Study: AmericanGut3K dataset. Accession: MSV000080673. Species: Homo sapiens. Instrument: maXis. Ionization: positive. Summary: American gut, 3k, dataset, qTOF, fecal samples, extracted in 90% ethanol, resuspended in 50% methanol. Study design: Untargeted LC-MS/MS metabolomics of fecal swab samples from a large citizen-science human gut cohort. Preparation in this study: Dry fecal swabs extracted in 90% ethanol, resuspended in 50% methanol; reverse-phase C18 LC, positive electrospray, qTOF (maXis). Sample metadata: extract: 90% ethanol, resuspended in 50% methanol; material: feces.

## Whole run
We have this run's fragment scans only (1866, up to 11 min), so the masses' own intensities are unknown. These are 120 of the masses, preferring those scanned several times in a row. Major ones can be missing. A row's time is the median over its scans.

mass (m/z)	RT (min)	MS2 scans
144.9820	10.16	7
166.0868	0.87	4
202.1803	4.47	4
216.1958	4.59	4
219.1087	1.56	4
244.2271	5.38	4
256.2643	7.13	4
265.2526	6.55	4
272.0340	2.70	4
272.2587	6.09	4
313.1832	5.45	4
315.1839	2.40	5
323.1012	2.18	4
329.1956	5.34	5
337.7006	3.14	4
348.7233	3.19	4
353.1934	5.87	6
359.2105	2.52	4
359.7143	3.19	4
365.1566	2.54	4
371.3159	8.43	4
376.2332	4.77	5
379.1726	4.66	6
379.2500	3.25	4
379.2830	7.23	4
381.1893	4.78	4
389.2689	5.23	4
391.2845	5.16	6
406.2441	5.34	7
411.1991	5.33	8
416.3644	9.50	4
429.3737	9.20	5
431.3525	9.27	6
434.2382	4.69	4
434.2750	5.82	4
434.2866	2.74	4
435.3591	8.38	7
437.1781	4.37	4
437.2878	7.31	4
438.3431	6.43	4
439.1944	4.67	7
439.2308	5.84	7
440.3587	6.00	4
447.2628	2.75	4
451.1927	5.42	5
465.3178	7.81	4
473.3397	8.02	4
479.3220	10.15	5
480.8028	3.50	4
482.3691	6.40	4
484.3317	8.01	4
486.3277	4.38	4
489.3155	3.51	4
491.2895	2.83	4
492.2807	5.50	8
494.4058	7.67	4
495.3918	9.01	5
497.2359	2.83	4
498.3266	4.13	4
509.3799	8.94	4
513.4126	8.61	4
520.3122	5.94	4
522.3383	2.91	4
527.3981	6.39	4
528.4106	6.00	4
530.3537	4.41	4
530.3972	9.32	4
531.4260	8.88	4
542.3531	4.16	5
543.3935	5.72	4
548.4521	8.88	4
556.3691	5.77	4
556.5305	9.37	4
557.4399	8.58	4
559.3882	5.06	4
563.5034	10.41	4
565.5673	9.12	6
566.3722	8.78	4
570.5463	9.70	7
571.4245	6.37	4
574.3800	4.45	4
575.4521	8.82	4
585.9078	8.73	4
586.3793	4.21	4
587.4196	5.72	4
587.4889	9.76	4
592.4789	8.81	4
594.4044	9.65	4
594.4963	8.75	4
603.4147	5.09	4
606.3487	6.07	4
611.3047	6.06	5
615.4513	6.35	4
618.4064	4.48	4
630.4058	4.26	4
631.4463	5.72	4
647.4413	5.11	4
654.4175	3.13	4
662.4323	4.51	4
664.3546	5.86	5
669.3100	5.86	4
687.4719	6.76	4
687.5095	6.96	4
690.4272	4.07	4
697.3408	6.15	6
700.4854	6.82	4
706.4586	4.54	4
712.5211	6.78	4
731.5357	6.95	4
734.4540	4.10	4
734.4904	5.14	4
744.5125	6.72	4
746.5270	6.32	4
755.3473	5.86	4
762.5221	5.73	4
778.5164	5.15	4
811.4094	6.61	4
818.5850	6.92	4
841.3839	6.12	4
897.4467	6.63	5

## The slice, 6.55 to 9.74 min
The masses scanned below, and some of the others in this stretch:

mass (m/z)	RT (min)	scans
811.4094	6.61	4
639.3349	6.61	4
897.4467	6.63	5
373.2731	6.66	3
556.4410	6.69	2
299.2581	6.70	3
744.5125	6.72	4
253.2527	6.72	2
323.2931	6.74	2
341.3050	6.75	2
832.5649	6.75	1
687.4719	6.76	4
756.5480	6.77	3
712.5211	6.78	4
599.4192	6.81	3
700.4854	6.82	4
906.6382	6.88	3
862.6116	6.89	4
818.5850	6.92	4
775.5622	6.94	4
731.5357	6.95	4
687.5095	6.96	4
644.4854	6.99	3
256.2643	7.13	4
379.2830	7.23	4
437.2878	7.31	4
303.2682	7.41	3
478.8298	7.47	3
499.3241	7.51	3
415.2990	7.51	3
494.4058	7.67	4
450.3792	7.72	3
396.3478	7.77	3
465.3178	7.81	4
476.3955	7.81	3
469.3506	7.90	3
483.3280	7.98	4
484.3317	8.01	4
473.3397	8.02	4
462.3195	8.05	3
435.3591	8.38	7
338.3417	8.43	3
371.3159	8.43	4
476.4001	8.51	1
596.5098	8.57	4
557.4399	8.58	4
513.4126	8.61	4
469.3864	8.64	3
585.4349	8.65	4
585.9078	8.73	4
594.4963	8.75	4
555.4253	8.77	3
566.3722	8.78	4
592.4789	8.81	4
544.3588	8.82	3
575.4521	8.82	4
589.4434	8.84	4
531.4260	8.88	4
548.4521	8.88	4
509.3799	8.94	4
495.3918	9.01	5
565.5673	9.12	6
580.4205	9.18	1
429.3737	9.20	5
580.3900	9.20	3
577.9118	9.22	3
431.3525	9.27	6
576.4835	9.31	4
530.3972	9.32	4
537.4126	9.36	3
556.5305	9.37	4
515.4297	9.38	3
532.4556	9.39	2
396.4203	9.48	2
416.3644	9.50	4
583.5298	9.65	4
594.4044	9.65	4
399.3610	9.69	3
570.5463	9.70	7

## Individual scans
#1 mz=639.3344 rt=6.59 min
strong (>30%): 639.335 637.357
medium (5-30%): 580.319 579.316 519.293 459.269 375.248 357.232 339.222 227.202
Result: Ion formula probably C31H52NaO12+. A better scan would help confirm this.

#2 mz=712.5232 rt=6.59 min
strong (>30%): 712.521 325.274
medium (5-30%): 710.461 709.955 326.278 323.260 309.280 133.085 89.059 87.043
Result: Ion formula probably C36H74NO12+. A better scan would help confirm this. Confidence 0.77.
Peak assignments:
  87.043 C4H7O2+
  89.059 C4H9O2+
  309.280 C20H37O2+
  323.260 C23H33N+•
  325.274 C20H37O3+
  712.521 C36H74NO12+ precursor

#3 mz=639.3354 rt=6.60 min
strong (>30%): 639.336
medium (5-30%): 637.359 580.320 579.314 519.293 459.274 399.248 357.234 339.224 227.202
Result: Ion formula probably C31H52NaO12+. A better scan would help confirm this.

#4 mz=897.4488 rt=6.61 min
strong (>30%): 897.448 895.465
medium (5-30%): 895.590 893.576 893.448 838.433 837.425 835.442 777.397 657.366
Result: Ion formula probably C43H70NaO18+. A better scan would help confirm this.

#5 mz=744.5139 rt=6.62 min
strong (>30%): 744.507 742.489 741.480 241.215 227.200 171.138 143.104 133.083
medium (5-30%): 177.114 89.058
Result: Ion formula C36H74NO14+; adduct and structure open. A better scan would help confirm this.

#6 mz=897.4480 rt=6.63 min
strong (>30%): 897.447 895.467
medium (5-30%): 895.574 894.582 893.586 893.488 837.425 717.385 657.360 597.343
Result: Ion formula probably C43H70NaO18+. A better scan would help confirm this.

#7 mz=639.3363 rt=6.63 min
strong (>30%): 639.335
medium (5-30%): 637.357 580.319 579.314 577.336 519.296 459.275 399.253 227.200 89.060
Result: Ion formula probably C31H52NaO12+. A better scan would help confirm this. Confidence 0.74.
Peak assignments:
  89.060 C4H9O2+
  227.200 C14H27O2+
  519.296 C29H43O8+
  577.336 C30H50NaO9+
  639.335 C31H52NaO12+ precursor

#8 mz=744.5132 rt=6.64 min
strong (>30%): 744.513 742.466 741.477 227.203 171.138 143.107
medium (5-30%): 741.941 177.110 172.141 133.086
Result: Ion formula C36H74NO14+; adduct and structure open. A better scan would help confirm this.

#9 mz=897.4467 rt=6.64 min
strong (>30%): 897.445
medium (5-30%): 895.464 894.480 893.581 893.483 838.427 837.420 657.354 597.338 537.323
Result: Ion formula probably C43H70NaO18+. A better scan would help confirm this.

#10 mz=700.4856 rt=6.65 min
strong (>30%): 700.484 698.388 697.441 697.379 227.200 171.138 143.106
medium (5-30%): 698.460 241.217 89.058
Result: Ion formula probably C34H70NO13+. Confidence 0.67.
Peak assignments:
  143.106 C8H15O2+
  171.138 C10H19O2+
  227.200 C14H27O2+
  241.217 C15H29O2+
  700.484 C34H70NO13+ precursor
Ranked candidates for C34H66O13 [M+NH4]+:
  CCCCCCCC(=O)OCCOCCOCCOCCOCCOCCOCCOCCOCCOCCOC(=O)CCCCC: 19%
  CCCCCC(=O)OCCOCCOCCOCCOCCOCCOCCOCCOCCOCCOC(=O)C(CC)CCCC: 13%
  other: 68%

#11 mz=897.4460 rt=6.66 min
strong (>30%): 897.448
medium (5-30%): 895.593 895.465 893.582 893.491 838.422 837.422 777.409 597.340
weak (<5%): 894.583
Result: Ion formula probably C43H70NaO18+. A better scan would help confirm this.

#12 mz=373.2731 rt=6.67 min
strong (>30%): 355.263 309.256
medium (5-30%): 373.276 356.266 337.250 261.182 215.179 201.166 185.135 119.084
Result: Ion formula C24H37O3+; adduct and structure open. A better scan would help confirm this. Confidence 0.94.
Peak assignments:
  215.179 C16H23+
  309.256 C23H33+
  337.250 C24H33O+
  355.263 C24H35O2+
  373.276 C24H37O3+ precursor

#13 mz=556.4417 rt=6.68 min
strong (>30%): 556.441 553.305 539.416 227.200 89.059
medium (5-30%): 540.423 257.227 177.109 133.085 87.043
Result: Likely formula C28H58O9 ([M+NH4]+, ion C28H62NO9+). Confidence 0.90. Likely class: Organooxygen compounds.
Peak assignments:
  87.043 C4H7O2+
  89.059 C4H9O2+
  227.200 C14H27O2+
  257.227 C19H29+
  539.416 C28H59O9+
  556.441 C28H62NO9+ precursor
Ranked candidates for C28H58O9 [M+NH4]+:
  Octaethylene glycol monododecyl ether, CCCCCCCCCCCCOCCOCCOCCOCCOCCOCCOCCOCCO: 49%
  other: 51%

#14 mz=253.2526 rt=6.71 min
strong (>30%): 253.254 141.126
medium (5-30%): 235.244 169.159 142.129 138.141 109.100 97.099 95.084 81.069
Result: Ion formula probably C17H33O+. A better scan would help confirm this. Confidence 0.86.
Peak assignments:
  81.069 C6H9+
  95.084 C7H11+
  109.100 C8H13+
  141.126 C9H17O+
  169.159 C11H21O+
  253.254 C17H33O+ precursor

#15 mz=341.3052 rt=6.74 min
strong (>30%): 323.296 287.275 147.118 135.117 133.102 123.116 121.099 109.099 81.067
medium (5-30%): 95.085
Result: Likely formula C21H40O3 ([M+H]+, ion C21H41O3+).

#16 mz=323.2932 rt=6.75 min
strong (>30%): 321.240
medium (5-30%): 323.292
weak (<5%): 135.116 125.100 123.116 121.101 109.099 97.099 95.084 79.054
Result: Ion formula probably C21H39O2+. A better scan would help confirm this. Much of the strong signal is not assigned to this ion.

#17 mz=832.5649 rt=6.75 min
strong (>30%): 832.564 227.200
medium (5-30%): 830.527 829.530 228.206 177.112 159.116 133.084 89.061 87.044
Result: Small ions: 159.116 C12H15+, 87.044 C4H7O2+. Formula: undetermined. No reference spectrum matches.

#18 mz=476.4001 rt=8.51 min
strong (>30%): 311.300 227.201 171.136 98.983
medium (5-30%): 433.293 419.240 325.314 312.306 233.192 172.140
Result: Formula: undetermined. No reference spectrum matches.

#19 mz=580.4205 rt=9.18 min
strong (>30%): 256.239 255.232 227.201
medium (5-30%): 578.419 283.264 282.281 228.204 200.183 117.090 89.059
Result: Small ions: 89.059 C4H9O2+. Possible markers: 89.059 (polyethylene glycol unit). Formula: undetermined. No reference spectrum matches.

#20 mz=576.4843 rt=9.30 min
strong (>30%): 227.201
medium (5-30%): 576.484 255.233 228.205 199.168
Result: Tentatively CCCCCCCCCCCC(=O)OCCOCCOCCOCCOC(=O)CCCCCCCCCCC or a related isomer (C32H62O7, [M+NH4]+). Confidence 0.66. Likely class: Glycerolipids.
Peak assignments:
  199.168 C12H23O2+
  227.201 C14H27O2+
  576.484 C32H66NO7+ precursor

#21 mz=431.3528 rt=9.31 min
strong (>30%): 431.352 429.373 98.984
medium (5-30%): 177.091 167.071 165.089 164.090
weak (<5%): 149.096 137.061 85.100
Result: Ion formula probably C28H47O3+. A better scan would help confirm this. Much of the strong signal is not assigned to this ion.

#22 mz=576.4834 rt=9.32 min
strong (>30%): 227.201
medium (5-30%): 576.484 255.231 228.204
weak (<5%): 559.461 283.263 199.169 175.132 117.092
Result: Tentatively CCCCCCCCCCCC(=O)OCCOCCOCCOCCOC(=O)CCCCCCCCCCC or a related isomer (C32H62O7, [M+NH4]+). Confidence 0.66. Likely class: Glycerolipids.
Peak assignments:
  199.169 C12H23O2+
  227.201 C14H27O2+
  255.231 C16H31O2+
  576.484 C32H66NO7+ precursor

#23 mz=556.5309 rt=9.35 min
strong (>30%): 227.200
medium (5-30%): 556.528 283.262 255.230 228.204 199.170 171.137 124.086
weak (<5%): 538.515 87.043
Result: Ion formula probably C34H70NO4+. Confidence 0.57.
Peak assignments:
  87.043 C4H7O2+
  171.137 C10H19O2+
  199.170 C12H23O2+
  227.200 C14H27O2+
  255.230 C16H31O2+
  283.262 C18H35O2+
  556.528 C34H70NO4+ precursor

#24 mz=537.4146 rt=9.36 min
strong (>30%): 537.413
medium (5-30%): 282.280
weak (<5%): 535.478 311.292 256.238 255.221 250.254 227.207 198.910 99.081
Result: Ion formula probably C30H58NaO6+. Another ion of the same compound would help confirm this.

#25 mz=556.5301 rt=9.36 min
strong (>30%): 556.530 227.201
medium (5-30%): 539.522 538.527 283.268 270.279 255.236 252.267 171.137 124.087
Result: Likely formula C34H69NO4 ([M+H]+, ion C34H70NO4+). A better scan would help confirm this. Confidence 0.77.
Peak assignments:
  171.137 C10H19O2+
  227.201 C14H27O2+
  252.267 C17H34N+
  270.279 C17H36NO+
  556.530 C34H70NO4+ precursor

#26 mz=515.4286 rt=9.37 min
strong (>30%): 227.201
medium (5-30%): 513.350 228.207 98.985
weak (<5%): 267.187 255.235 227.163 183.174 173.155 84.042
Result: Ion formula probably C30H59O6+. A better scan would help confirm this. Confidence 0.86.
Peak assignments:
  227.201 C14H27O2+

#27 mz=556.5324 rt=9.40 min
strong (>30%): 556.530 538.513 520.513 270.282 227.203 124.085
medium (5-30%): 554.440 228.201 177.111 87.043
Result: Ion formula C34H70NO4+; adduct and structure open. A better scan would help confirm this.

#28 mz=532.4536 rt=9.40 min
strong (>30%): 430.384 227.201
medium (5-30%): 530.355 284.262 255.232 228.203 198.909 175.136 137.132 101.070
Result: Ion formula probably C30H62NO6+. A better scan would help confirm this. Confidence 0.80.
Peak assignments:
  137.132 C10H17+
  227.201 C14H27O2+
  255.232 C16H31O2+

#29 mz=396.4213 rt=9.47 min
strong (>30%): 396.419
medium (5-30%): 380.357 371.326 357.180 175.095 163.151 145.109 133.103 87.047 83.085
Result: Ion formula probably C26H54NO+. A better scan would help confirm this.

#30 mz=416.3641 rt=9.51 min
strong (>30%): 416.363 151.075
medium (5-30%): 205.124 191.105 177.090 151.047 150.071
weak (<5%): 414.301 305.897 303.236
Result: Ranked ion formulas (unconfirmed): C24H51NO2P+, score 0.09. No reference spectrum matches.

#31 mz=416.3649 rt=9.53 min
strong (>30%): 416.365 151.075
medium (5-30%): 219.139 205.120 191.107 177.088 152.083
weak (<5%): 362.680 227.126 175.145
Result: Ranked ion formulas (unconfirmed): C24H51NO2P+, score 0.10. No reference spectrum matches.

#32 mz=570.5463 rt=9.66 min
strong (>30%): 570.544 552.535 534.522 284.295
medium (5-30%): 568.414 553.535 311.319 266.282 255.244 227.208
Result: Likely formula C35H71NO4 ([M+H]+, ion C35H72NO4+).

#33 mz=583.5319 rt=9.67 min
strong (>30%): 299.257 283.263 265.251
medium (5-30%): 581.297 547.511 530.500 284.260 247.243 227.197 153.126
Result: Ion formula C36H71O5+; adduct and structure open. A better scan would help confirm this. Confidence 0.96.
Peak assignments:
  153.126 C10H17O+
  247.243 C18H31+
  265.251 C18H33O+
  283.263 C18H35O2+
  299.257 C18H35O3+
  547.511 C36H67O3+
Ranked candidates for C36H70O5 [M+H]+:
  12-(12-hydroxyoctadecanoyloxy)octadecanoic acid, CCCCCCC(O)CCCCCCCCCCC(=O)OC(CCCCCC)CCCCCCCCCCC(=O)O: 18%
  12-(7-hydroxyoctadecanoyloxy)octadecanoic acid, CCCCCCCCCCCC(O)CCCCCC(=O)OC(CCCCCC)CCCCCCCCCCC(=O)O: 7%
  2-(2-hexadecanoyloxyethoxy)ethyl hexadecanoate, CCCCCCCCCCCCCCCC(=O)OCCOCCOC(=O)CCCCCCCCCCCCCCC: 4%
  4-(12-hydroxyoctadecanoyloxy)octadecanoic acid, CCCCCCCCCCCCCCC(CCC(=O)O)OC(=O)CCCCCCCCCCC(O)CCCCCC: 3%
  other: 68%

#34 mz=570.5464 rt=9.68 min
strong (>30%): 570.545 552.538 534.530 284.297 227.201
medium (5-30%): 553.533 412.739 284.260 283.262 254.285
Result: Ion formula probably C35H72NO4+. A better scan would help confirm this.

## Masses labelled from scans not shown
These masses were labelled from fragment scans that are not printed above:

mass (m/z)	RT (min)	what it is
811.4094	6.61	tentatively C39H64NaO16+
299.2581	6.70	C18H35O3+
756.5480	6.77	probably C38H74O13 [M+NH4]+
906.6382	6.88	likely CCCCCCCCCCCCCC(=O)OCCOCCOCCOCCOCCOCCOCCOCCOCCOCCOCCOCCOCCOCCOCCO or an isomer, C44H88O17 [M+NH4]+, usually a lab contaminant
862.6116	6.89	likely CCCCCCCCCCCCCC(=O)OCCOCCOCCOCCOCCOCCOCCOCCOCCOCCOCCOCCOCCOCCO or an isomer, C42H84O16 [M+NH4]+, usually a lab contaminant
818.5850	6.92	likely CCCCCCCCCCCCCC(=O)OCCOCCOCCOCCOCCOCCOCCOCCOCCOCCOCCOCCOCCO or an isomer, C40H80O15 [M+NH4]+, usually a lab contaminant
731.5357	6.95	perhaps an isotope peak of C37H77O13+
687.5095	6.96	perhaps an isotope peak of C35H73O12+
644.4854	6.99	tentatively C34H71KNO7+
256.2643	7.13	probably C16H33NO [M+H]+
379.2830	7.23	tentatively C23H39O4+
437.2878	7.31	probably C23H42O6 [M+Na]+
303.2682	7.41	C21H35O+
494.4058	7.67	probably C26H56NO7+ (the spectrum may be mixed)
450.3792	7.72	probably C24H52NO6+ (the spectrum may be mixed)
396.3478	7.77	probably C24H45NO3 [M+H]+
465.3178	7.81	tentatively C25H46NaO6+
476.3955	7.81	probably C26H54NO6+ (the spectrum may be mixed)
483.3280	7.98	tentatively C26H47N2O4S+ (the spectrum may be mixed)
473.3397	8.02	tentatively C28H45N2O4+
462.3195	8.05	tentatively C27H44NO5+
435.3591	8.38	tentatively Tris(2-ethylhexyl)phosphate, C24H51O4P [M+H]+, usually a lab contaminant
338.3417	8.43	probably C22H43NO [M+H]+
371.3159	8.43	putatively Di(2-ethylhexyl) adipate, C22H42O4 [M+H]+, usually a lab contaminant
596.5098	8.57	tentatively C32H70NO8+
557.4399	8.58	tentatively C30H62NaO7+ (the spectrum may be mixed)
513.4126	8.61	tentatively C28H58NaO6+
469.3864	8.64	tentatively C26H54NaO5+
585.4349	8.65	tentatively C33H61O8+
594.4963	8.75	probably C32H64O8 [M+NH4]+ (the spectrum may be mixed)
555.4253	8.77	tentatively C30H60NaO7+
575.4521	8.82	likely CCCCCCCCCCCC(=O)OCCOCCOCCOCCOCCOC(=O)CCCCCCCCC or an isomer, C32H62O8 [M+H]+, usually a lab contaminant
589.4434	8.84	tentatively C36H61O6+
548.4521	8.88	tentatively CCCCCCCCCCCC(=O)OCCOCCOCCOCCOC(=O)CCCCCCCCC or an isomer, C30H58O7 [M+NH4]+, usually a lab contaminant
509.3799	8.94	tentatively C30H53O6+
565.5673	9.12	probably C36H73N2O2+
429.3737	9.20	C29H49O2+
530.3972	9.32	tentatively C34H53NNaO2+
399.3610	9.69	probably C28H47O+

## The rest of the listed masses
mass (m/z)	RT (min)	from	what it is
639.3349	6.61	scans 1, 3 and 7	tentatively C31H52NaO12+
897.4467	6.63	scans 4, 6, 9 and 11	tentatively C43H70NaO18+
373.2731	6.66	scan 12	probably C24H37O3+
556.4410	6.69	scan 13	probably C28H58O9 [M+NH4]+, in a PEG-type series, so probably a contaminant
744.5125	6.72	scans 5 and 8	probably C36H74NO14+
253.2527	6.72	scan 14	tentatively C17H33O+
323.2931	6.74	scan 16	tentatively C21H39O2+ (the spectrum may be mixed)
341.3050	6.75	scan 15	probably C21H40O3 [M+H]+
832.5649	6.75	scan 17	unknown
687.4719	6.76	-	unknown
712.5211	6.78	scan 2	tentatively C36H74NO12+
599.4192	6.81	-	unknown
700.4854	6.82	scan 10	tentatively C34H70NO13+
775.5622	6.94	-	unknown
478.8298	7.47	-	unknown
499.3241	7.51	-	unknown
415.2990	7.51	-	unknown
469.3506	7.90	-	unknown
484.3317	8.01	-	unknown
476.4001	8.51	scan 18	unknown
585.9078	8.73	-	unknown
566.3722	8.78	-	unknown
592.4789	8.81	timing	probably [M+NH4]+ of the molecule that gives 575.4521 (C32H62O8), usually a lab contaminant
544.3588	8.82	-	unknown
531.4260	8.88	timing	probably [M+H]+ of the molecule that gives 548.4521 (tentatively CCCCCCCCCCCC(=O)OCCOCCOCCOCCOC(=O)CCCCCCCCC or an isomer), usually a lab contaminant
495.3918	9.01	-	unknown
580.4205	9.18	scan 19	unknown
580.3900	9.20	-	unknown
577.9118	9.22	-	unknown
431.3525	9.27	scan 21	tentatively C28H47O3+ (the spectrum may be mixed)
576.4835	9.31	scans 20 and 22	tentatively CCCCCCCCCCCC(=O)OCCOCCOCCOCCOC(=O)CCCCCCCCCCC or an isomer, C32H62O7 [M+NH4]+, usually a lab contaminant
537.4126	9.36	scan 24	tentatively C30H58NaO6+
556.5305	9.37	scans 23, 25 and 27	probably C34H69NO4 [M+H]+
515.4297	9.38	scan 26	tentatively C30H59O6+
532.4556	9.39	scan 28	tentatively C30H62NO6+
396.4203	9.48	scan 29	tentatively C26H54NO+
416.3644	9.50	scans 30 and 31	unknown
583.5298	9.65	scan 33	probably C36H71O5+
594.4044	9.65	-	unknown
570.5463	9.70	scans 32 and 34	probably C35H71NO4 [M+H]+

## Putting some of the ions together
- At 8.82 min, 2 masses probably come from one molecule, likely CCCCCCCCCCCC(=O)OCCOCCOCCOCCOCCOC(=O)CCCCCCCCC or an isomer (C32H62O8), usually a lab contaminant: 575.4521 [M+H]+ and 592.4789 [M+NH4]+.
- At 8.88 min, 2 masses probably come from one molecule, tentatively CCCCCCCCCCCC(=O)OCCOCCOCCOCCOC(=O)CCCCCCCCC or an isomer (C30H58O7), usually a lab contaminant: 548.4521 [M+NH4]+ and 531.4260 [M+H]+.